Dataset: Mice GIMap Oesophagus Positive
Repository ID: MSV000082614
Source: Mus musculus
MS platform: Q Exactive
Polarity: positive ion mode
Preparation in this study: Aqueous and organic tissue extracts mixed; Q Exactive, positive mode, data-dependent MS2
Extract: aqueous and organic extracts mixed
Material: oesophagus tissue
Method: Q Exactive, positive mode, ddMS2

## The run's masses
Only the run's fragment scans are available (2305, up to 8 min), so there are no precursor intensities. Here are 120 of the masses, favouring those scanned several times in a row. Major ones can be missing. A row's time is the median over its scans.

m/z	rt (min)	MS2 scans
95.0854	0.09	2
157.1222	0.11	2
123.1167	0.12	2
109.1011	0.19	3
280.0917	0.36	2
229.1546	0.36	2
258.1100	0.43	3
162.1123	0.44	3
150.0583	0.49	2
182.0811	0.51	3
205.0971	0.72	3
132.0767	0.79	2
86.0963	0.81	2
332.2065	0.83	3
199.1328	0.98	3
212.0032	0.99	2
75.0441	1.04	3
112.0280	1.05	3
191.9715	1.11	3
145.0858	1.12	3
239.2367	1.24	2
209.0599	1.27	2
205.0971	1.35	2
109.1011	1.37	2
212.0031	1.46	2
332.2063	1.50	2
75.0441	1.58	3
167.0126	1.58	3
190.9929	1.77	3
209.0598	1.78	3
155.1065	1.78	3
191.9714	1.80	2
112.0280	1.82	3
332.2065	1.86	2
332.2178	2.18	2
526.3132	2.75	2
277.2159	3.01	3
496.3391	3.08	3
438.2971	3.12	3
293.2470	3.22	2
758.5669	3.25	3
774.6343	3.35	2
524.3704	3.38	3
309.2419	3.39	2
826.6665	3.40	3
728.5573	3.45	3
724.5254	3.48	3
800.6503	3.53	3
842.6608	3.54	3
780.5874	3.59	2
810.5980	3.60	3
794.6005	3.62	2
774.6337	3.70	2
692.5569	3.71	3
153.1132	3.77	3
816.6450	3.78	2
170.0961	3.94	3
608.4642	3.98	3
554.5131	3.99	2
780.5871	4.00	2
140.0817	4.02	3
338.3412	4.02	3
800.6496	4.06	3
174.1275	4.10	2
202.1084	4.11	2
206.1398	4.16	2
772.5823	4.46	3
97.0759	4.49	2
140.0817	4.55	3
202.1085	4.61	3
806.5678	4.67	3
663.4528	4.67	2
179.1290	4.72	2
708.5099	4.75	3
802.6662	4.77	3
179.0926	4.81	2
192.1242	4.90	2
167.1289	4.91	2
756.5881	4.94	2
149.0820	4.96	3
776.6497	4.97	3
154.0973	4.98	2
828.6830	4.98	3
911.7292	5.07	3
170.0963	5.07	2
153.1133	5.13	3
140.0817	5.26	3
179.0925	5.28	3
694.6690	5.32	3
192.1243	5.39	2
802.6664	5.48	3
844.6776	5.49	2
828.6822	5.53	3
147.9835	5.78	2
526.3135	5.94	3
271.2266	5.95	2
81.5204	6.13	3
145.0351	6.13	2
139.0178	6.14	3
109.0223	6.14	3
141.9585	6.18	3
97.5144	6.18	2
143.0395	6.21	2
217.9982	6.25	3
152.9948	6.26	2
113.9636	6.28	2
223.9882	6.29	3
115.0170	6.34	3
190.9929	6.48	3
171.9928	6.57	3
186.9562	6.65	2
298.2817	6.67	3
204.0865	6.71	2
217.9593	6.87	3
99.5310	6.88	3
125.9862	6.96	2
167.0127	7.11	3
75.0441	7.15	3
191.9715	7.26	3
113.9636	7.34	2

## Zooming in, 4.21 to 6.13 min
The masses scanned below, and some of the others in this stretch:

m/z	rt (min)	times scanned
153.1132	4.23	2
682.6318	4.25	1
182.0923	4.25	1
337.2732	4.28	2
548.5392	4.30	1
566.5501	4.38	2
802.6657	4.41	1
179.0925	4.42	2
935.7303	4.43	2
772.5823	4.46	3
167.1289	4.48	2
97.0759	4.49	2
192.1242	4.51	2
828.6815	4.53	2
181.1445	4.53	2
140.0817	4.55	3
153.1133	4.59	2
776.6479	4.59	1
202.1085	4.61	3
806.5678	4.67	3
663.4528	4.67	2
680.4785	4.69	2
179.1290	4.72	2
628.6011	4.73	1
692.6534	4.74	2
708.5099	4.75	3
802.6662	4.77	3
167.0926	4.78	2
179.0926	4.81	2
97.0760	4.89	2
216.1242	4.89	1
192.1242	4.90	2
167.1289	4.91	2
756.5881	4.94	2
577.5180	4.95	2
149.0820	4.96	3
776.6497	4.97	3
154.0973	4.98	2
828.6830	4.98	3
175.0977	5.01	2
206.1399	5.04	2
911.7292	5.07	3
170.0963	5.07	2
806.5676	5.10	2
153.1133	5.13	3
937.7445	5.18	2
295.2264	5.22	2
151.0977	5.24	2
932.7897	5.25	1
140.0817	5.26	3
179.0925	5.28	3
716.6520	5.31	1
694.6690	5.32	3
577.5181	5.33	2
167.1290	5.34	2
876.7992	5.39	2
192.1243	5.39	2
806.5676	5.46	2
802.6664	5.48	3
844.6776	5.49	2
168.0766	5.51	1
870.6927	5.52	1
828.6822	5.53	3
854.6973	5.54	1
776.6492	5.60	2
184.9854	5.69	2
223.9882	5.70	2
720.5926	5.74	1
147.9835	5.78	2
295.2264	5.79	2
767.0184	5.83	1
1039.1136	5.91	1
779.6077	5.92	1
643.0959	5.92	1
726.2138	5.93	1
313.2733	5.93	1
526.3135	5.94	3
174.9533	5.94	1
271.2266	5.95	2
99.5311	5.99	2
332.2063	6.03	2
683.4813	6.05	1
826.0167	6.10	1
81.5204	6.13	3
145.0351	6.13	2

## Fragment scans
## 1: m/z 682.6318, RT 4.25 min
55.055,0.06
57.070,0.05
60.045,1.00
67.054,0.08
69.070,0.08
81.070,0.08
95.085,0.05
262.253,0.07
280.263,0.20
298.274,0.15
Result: The ion is C42H84NO5+. Likely class: Sphingolipids.
Peak assignments: 55.055 = C4H7+; 57.070 = C4H9+; 60.045 = C2H6NO+; 67.054 = C5H7+; 69.070 = C5H9+; 81.070 = C6H9+; 95.085 = C7H11+; 262.253 = C18H32N+; 280.263 = C18H34NO+; 298.274 = C18H36NO2+

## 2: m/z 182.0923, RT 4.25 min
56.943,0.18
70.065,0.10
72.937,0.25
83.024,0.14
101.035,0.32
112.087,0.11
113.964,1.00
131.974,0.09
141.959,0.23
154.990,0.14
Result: Low-mass fragments fit 112.087 C5H10N3+, 101.035 C3H5N2O2+, 83.024 C3H3N2O+, 70.065 C4H8N+.

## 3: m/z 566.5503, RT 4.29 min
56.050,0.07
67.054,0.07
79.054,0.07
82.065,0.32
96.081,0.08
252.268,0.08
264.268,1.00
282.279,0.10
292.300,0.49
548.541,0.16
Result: Level 3: Cer 36:1;O2 | C36H71NO3 | [M+H]+.
Peak assignments: 56.050 = C3H6N+; 67.054 = C5H7+; 79.054 = C6H7+; 82.065 = C5H8N+; 96.081 = C6H10N+; 252.268 = C17H34N+; 264.268 = C18H34N+; 282.279 = C18H36NO+; 292.300 = C20H38N+; 548.541 = C36H70NO2+

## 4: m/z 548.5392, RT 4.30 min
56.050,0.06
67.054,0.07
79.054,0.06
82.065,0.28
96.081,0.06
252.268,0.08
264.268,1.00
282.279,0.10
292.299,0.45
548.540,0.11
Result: Elutes with scan 3, and together they fit one molecule, C36H71NO3, as [M+H]+ there and [M+H-H2O]+ here. The ion is then C36H70NO2+.
Peak assignments: 56.050 = C3H6N+; 67.054 = C5H7+; 79.054 = C6H7+; 82.065 = C5H8N+; 96.081 = C6H10N+; 252.268 = C17H34N+; 264.268 = C18H34N+; 282.279 = C18H36NO+; 292.299 = C20H38N+; 548.540 = C36H70NO2+ precursor

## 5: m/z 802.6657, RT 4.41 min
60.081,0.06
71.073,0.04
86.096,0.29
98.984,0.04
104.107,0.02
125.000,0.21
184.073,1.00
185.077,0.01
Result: Lipid: PC O-38:1 (C46H92NO7P, [M+H]+).
Peak assignments: 60.081 = C3H10N+; 86.096 = C5H12N+; 125.000 = C2H6O4P+; 184.073 = C5H15NO4P+

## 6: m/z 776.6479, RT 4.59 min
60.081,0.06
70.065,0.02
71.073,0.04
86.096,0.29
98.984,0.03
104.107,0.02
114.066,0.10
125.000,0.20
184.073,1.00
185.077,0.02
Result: Likely the lipid PC O-36:0 (C44H90NO7P, [M+H]+).
Peak assignments: 60.081 = C3H10N+; 86.096 = C5H12N+; 125.000 = C2H6O4P+; 184.073 = C5H15NO4P+

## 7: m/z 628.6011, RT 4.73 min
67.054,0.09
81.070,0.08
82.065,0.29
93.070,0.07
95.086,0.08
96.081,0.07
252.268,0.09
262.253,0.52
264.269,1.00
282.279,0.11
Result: ceramide; Cer 42:3;O2; C42H79NO3; [M+H-H2O]+.
Peak assignments: 67.054 = C5H7+; 81.070 = C6H9+; 82.065 = C5H8N+; 93.070 = C7H9+; 95.086 = C7H11+; 96.081 = C6H10N+; 252.268 = C17H34N+; 262.253 = C18H32N+; 264.269 = C18H34N+; 282.279 = C18H36NO+

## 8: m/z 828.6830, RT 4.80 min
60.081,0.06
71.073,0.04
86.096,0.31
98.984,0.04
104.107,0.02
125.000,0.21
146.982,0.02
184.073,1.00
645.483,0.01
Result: ether phosphatidylcholine; PC O-40:2; C48H94NO7P; [M+H]+.
Peak assignments: 60.081 = C3H10N+; 86.096 = C5H12N+; 125.000 = C2H6O4P+; 184.073 = C5H15NO4P+

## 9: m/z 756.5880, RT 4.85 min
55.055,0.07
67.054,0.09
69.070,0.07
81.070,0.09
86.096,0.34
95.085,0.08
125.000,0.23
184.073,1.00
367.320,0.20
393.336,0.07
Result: Low-mass fragments fit 95.085 C7H11+, 86.096 C5H12N+, 81.070 C6H9+, 69.070 C5H9+, 67.054 C5H7+, 55.055 C4H7+.

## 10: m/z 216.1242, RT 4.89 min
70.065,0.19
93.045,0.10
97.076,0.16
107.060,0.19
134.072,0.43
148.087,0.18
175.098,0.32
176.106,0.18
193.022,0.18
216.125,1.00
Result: Ion formula probably C11H14N5+.
Peak assignments: 70.065 = C4H8N+; 93.045 = C5H5N2+; 97.076 = C5H9N2+; 107.060 = C6H7N2+; 134.072 = C7H8N3+; 148.087 = C8H10N3+; 175.098 = C9H11N4+; 176.106 = C9H12N4+•; 216.125 = C11H14N5+ precursor

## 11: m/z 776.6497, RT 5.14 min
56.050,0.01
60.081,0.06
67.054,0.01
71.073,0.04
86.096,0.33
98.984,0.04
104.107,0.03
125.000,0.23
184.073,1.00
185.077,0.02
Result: ether phosphatidylcholine; PC O-36:0; C44H90NO7P; [M+H]+. Only the total of carbons and double bonds is known.
Peak assignments: 60.081 = C3H10N+; 86.096 = C5H12N+; 125.000 = C2H6O4P+; 184.073 = C5H15NO4P+

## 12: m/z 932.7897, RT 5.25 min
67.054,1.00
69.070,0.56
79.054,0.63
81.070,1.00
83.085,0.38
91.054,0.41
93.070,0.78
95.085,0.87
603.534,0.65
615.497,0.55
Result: Ion formula probably C57H106NO8+.
Peak assignments: 67.054 = C5H7+; 69.070 = C5H9+; 79.054 = C6H7+; 81.070 = C6H9+; 83.085 = C6H11+; 91.054 = C7H7+; 93.070 = C7H9+; 95.085 = C7H11+; 603.534 = C39H71O4+; 615.497 = C39H67O5+

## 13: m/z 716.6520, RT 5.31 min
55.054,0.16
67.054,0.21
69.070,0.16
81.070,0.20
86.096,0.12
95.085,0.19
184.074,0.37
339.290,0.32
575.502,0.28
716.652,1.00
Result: Low-mass fragments fit 95.085 C7H11+, 86.096 C5H12N+, 81.070 C6H9+, 69.070 C5H9+, 67.054 C5H7+, 55.054 C4H7+.

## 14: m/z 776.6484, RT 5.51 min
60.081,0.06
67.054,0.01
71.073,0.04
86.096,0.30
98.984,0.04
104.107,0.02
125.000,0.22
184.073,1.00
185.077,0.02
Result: ether phosphatidylcholine; PC O-36:0; C44H90NO7P; [M+H]+.
Peak assignments: 60.081 = C3H10N+; 86.096 = C5H12N+; 98.984 = H4O4P+; 125.000 = C2H6O4P+; 184.073 = C5H15NO4P+

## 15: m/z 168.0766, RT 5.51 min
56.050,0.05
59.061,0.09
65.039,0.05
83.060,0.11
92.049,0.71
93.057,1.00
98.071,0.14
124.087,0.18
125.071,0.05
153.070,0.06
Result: The ion is C7H10N3O2+.
Peak assignments: 56.050 = C3H6N+; 59.061 = C2H7N2+; 65.039 = C5H5+; 83.060 = C4H7N2+; 92.049 = C6H6N+; 93.057 = C6H7N+•; 98.071 = C4H8N3+; 124.087 = C6H10N3+; 125.071 = C6H9N2O+

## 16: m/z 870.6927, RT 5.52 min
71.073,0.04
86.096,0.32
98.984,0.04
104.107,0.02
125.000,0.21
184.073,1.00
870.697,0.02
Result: phosphatidylcholine; PC 42:2; C50H96NO8P; [M+H]+.
Peak assignments: 86.096 = C5H12N+; 125.000 = C2H6O4P+; 184.073 = C5H15NO4P+; 870.697 = C50H97NO8P+ precursor

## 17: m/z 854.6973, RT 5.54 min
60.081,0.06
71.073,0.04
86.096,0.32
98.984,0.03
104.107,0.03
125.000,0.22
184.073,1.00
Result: Level 3: PC O-42:3 | C50H96NO7P | [M+H]+.
Peak assignments: 60.081 = C3H10N+; 86.096 = C5H12N+; 125.000 = C2H6O4P+; 184.073 = C5H15NO4P+

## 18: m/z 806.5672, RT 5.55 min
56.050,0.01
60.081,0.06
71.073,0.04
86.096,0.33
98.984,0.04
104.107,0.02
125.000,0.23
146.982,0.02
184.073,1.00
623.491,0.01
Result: [M+H]+ of PC 38:6, C46H80NO8P.
Peak assignments: 60.081 = C3H10N+; 86.096 = C5H12N+; 98.984 = H4O4P+; 125.000 = C2H6O4P+; 184.073 = C5H15NO4P+

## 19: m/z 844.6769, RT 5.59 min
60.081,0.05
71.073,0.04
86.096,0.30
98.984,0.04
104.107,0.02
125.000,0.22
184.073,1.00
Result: Level 3: PC 40:1 | C48H94NO8P | [M+H]+.
Peak assignments: 60.081 = C3H10N+; 86.096 = C5H12N+; 125.000 = C2H6O4P+; 184.073 = C5H15NO4P+

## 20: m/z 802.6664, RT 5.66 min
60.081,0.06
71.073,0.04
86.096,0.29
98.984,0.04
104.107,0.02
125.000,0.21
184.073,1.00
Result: Lipid: PC O-38:1 (C46H92NO7P, [M+H]+).
Peak assignments: 60.081 = C3H10N+; 86.096 = C5H12N+; 125.000 = C2H6O4P+; 184.073 = C5H15NO4P+

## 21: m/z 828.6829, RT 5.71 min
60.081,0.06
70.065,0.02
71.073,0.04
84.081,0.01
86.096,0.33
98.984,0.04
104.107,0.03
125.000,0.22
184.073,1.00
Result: Level 3: PC O-40:2 | C48H94NO7P | [M+H]+.
Peak assignments: 60.081 = C3H10N+; 86.096 = C5H12N+; 98.984 = H4O4P+; 125.000 = C2H6O4P+; 184.073 = C5H15NO4P+

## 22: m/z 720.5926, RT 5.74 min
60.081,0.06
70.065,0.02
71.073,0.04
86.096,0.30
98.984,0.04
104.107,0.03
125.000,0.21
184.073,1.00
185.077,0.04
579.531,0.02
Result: The ion is C40H83NO7P+. Likely class: Glycerophospholipids.
Peak assignments: 60.081 = C3H10N+; 86.096 = C5H12N+; 125.000 = C2H6O4P+; 184.073 = C5H15NO4P+

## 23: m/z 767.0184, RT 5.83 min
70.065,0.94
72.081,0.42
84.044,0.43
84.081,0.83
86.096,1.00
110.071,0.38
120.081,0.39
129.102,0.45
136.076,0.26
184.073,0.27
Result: Low-mass fragments fit 136.076 C8H10NO+, 129.102 C6H13N2O+, 120.081 C8H10N+, 110.071 C5H8N3+, 86.096 C5H12N+, 84.081 C5H10N+, 84.044 C4H6NO+, 72.081 C4H10N+, 70.065 C4H8N+. Possible markers: 136.076 (tyrosine immonium), 120.081 (phenylalanine immonium), 110.071 (histidine immonium).

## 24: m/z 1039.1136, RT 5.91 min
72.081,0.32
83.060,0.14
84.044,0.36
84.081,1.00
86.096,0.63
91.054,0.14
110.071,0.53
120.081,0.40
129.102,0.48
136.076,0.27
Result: Low-mass fragments fit 136.076 C8H10NO+, 129.102 C6H13N2O+, 120.081 C8H10N+, 110.071 C5H8N3+, 91.054 C7H7+, 86.096 C5H12N+, 84.081 C5H10N+, 84.044 C4H6NO+, 83.060 C4H7N2+, 72.081 C4H10N+. Possible markers: 136.076 (tyrosine immonium), 120.081 (phenylalanine immonium), 110.071 (histidine immonium).

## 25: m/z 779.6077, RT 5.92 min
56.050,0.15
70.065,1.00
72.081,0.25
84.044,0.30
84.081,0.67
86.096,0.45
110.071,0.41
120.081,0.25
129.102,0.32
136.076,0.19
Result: Low-mass fragments fit 136.076 C8H10NO+, 129.102 C6H13N2O+, 120.081 C8H10N+, 110.071 C5H8N3+, 86.096 C5H12N+, 84.081 C5H10N+, 84.044 C4H6NO+, 72.081 C4H10N+, 70.065 C4H8N+, 56.050 C3H6N+. Possible markers: 136.076 (tyrosine immonium), 120.081 (phenylalanine immonium), 110.071 (histidine immonium).

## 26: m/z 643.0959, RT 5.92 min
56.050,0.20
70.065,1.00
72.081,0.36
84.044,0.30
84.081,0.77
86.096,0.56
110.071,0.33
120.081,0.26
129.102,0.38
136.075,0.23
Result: Low-mass fragments fit 136.075 C8H10NO+, 129.102 C6H13N2O+, 120.081 C8H10N+, 110.071 C5H8N3+, 86.096 C5H12N+, 84.081 C5H10N+, 84.044 C4H6NO+, 72.081 C4H10N+, 70.065 C4H8N+, 56.050 C3H6N+. Possible markers: 136.075 (tyrosine immonium), 120.081 (phenylalanine immonium), 110.071 (histidine immonium).

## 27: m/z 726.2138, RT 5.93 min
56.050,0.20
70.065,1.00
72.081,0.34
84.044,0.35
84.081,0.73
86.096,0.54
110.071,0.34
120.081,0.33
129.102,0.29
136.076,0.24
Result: Ranked ion formulas (unconfirmed): C34H36N3O15+, score 0.21. Low-mass fragments fit 136.076 C8H10NO+, 129.102 C6H13N2O+, 120.081 C8H10N+, 110.071 C5H8N3+, 86.096 C5H12N+, 84.081 C5H10N+, 84.044 C4H6NO+, 72.081 C4H10N+, 70.065 C4H8N+, 56.050 C3H6N+. Possible markers: 136.076 (tyrosine immonium), 120.081 (phenylalanine immonium), 110.071 (histidine immonium).

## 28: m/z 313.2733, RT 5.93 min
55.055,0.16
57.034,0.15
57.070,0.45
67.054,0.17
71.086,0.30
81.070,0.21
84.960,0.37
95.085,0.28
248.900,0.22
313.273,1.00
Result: Tentatively the lipid MG 16:0 (C19H38O4, [M+H-H2O]+).
Peak assignments: 55.055 = C4H7+; 57.034 = C3H5O+; 57.070 = C4H9+; 67.054 = C5H7+; 71.086 = C5H11+; 81.070 = C6H9+; 95.085 = C7H11+; 313.273 = C19H37O3+ precursor

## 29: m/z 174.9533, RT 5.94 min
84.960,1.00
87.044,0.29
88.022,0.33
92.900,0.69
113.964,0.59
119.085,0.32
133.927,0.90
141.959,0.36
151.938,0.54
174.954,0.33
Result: Reads as inorganic or metal-containing ion.

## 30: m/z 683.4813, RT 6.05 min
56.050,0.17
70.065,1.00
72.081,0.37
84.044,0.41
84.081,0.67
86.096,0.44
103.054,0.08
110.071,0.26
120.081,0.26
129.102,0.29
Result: Low-mass fragments fit 129.102 C6H13N2O+, 120.081 C8H10N+, 110.071 C5H8N3+, 103.054 C8H7+, 86.096 C5H12N+, 84.081 C5H10N+, 84.044 C4H6NO+, 72.081 C4H10N+, 70.065 C4H8N+, 56.050 C3H6N+. Possible markers: 120.081 (phenylalanine immonium), 110.071 (histidine immonium), 86.096 (leucine or isoleucine immonium).

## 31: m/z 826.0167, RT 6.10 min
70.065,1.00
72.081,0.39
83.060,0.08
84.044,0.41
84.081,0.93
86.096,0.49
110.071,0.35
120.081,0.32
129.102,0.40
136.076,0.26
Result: Low-mass fragments fit 136.076 C8H10NO+, 129.102 C6H13N2O+, 120.081 C8H10N+, 110.071 C5H8N3+, 86.096 C5H12N+, 84.081 C5H10N+, 84.044 C4H6NO+, 83.060 C4H7N2+, 72.081 C4H10N+, 70.065 C4H8N+. Possible markers: 136.076 (tyrosine immonium), 120.081 (phenylalanine immonium), 110.071 (histidine immonium).

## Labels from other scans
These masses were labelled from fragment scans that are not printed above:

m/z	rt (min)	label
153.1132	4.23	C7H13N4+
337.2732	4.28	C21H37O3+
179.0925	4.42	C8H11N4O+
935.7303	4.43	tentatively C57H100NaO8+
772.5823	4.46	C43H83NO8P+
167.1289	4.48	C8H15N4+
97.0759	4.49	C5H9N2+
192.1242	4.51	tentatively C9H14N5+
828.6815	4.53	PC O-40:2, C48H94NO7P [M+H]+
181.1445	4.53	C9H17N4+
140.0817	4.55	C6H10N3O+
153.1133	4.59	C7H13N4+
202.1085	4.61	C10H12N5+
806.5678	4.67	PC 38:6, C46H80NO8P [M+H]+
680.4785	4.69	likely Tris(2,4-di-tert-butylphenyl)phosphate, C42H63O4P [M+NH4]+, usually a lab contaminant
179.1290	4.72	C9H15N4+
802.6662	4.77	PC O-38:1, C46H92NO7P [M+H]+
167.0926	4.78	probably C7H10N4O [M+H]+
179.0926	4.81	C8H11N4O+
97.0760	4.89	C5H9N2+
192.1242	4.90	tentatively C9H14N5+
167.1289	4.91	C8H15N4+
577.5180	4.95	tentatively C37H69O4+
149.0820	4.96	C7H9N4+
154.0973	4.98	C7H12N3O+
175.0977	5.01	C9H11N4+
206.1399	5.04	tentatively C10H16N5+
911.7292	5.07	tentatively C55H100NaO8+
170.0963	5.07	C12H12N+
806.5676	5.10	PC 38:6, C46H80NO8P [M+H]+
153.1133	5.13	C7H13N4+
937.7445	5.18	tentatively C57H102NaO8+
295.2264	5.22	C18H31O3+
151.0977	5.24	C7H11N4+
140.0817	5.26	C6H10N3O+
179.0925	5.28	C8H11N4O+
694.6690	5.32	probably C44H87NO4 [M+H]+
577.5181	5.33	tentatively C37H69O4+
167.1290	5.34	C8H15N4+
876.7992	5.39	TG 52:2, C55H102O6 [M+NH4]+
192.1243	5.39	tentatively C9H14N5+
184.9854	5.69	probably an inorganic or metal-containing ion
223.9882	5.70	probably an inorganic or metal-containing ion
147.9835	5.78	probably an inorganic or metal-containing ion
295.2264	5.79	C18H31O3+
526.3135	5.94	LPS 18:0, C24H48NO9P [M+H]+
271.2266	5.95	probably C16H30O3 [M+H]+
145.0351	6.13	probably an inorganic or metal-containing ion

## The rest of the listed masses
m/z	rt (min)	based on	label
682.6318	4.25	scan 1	C42H84NO5+
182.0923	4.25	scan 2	unassigned
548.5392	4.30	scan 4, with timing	probably [M+H-H2O]+ of the molecule that gives 566.5501 (Cer 36:1;O2)
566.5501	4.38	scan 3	Cer 36:1;O2, C36H71NO3 [M+H]+
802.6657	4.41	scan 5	PC O-38:1, C46H92NO7P [M+H]+
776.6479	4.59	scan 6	likely PC O-36:0, C44H90NO7P [M+H]+
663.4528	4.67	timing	probably [M+H]+ of the molecule that gives 680.4785 (likely Tris(2,4-di-tert-butylphenyl)phosphate), usually a lab contaminant
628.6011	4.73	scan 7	Cer 42:3;O2, C42H79NO3 [M+H-H2O]+
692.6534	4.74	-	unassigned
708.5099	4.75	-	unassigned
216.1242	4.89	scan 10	tentatively C11H14N5+
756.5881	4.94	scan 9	unassigned
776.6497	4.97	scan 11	PC O-36:0, C44H90NO7P [M+H]+
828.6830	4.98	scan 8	PC O-40:2, C48H94NO7P [M+H]+
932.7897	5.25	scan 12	tentatively C57H106NO8+
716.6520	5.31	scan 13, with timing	probably [M+Na]+ of the molecule that gives 694.6690 (C44H87NO4)
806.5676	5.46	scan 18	PC 38:6, C46H80NO8P [M+H]+
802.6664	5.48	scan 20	PC O-38:1, C46H92NO7P [M+H]+
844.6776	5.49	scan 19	PC 40:1, C48H94NO8P [M+H]+
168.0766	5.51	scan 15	C7H10N3O2+
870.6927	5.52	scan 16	PC 42:2, C50H96NO8P [M+H]+
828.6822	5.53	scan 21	PC O-40:2, C48H94NO7P [M+H]+
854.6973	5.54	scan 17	PC O-42:3, C50H96NO7P [M+H]+
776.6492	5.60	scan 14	PC O-36:0, C44H90NO7P [M+H]+
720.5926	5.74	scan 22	C40H83NO7P+
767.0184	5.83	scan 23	unassigned
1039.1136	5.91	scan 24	unassigned
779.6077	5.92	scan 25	unassigned
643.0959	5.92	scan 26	unassigned
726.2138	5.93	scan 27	unassigned
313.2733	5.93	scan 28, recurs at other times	tentatively MG 16:0, C19H38O4 [M+H-H2O]+ (perhaps background, or a peak's tail)
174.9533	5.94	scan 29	probably an inorganic or metal-containing ion
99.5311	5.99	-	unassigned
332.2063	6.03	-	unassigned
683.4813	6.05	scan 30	unassigned
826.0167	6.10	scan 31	unassigned
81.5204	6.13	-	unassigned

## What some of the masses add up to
- At 4.38 min, 2 masses probably come from one molecule, Cer 36:1;O2 (C36H71NO3): 566.5501 [M+H]+ and 548.5392 [M+H-H2O]+.
- At 4.69 min, 2 masses probably come from one molecule, likely Tris(2,4-di-tert-butylphenyl)phosphate (C42H63O4P), usually a lab contaminant: 680.4785 [M+NH4]+ and 663.4528 [M+H]+.
- At 5.32 min, 2 masses probably come from one molecule, C44H87NO4: 694.6690 [M+H]+ and 716.6520 [M+Na]+.